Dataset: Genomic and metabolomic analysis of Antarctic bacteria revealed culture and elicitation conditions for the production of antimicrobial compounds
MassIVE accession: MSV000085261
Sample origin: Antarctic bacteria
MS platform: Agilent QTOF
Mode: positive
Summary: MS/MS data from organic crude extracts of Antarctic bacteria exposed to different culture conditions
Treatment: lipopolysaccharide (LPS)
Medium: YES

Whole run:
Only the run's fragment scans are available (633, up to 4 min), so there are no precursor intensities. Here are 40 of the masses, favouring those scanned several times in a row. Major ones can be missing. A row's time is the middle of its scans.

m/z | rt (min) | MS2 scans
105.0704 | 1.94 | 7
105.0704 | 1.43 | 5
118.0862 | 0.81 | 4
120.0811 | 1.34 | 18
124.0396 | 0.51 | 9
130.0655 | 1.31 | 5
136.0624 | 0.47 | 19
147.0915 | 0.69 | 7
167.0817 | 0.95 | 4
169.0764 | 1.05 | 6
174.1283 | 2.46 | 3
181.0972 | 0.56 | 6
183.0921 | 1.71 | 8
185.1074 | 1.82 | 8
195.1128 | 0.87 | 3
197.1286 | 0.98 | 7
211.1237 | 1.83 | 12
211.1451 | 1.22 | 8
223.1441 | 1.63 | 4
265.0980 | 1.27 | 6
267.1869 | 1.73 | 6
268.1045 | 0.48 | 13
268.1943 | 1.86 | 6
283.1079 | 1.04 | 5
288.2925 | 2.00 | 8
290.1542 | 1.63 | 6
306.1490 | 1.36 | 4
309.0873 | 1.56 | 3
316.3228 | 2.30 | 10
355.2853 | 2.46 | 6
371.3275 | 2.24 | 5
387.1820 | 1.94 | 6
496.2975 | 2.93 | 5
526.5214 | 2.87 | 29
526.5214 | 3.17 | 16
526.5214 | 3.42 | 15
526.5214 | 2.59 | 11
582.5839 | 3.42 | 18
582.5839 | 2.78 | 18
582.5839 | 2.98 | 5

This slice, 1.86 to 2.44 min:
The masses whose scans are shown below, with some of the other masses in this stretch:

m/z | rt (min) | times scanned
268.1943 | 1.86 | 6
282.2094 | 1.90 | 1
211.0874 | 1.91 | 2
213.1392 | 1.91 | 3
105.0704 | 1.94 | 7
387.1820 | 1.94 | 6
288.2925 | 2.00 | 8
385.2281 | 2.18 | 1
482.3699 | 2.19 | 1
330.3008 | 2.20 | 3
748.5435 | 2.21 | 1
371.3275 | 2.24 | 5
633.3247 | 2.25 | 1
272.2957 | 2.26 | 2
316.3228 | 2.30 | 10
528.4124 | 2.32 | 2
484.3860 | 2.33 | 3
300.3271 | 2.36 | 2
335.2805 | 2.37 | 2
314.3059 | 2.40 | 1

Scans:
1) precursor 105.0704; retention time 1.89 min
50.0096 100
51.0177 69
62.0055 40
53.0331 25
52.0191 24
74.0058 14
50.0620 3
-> Ion formula C8H9+; adduct and structure open. Much of the strong signal is not assigned to this ion.

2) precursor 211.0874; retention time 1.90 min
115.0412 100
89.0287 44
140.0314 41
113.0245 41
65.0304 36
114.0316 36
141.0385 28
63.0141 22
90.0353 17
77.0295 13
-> Best ion formula, uncertain: C13H11N2O+. A better scan would help confirm this. Much of the strong signal is not assigned to this ion.

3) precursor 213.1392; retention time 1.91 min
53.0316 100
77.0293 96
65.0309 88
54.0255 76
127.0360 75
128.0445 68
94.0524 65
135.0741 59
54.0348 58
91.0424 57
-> By mass alone: 54.0348 C3H4N+.

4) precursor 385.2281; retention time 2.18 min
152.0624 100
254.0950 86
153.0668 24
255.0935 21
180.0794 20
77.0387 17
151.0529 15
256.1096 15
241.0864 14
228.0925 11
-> By mass alone: 77.0387 C6H5+.

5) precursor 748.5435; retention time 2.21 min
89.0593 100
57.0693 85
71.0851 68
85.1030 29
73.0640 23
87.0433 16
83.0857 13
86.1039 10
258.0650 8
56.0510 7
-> Likely formula C36H74O14 ([M+NH4]+, ion C36H78NO14+). A better scan would help confirm this. Confidence 0.77.
Fragment ions:
- 57.0693: C4H9+
- 71.0851: C5H11+
- 73.0640: C4H9O+
- 83.0857: C6H11+
- 87.0433: C4H7O2+
- 89.0593: C4H9O2+
Chance of each structure for C36H74O14 [M+NH4]+:
- 0.26 CCCCCCCCCCOCCOCCOCCOCCOCCOCCOCCOCCOCCOCCOCCOCCOCCO
- 0.74 other

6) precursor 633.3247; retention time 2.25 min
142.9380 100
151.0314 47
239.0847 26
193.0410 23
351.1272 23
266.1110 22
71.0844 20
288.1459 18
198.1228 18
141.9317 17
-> By mass alone: 71.0844 C5H11+.

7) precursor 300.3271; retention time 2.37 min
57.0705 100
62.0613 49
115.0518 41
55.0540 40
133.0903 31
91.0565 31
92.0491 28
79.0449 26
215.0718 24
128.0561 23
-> Best ion formula, uncertain: C19H42NO+. A better scan would help confirm this.

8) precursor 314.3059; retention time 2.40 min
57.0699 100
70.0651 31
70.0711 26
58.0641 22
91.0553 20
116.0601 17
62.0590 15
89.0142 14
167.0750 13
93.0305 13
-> Best ion formula, uncertain: C19H40NO2+. A better scan would help confirm this. Confidence 0.89.
Fragment ions:
- 57.0699: C4H9+
- 58.0641: C3H8N+
- 62.0590: C2H8NO+
- 70.0651: C4H8N+
- 91.0553: C7H7+

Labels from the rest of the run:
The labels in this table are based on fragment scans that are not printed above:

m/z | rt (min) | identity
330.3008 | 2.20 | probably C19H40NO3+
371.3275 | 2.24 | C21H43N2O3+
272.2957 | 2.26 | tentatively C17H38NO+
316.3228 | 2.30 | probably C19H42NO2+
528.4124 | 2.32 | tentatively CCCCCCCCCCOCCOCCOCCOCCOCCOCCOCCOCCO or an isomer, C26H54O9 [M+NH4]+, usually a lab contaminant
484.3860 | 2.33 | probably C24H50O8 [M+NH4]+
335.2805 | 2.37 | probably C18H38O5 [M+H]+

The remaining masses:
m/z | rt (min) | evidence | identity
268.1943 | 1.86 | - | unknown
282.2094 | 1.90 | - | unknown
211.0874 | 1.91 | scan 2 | tentatively C13H11N2O+ (the spectrum may be mixed)
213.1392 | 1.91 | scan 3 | unknown
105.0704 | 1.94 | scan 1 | probably C8H9+ (the spectrum may be mixed)
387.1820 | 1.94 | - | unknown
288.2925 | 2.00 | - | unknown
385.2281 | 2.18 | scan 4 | unknown
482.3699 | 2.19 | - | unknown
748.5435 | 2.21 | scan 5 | probably C36H74O14 [M+NH4]+
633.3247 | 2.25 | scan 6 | unknown
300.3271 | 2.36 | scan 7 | tentatively C19H42NO+
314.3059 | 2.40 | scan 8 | tentatively C19H40NO2+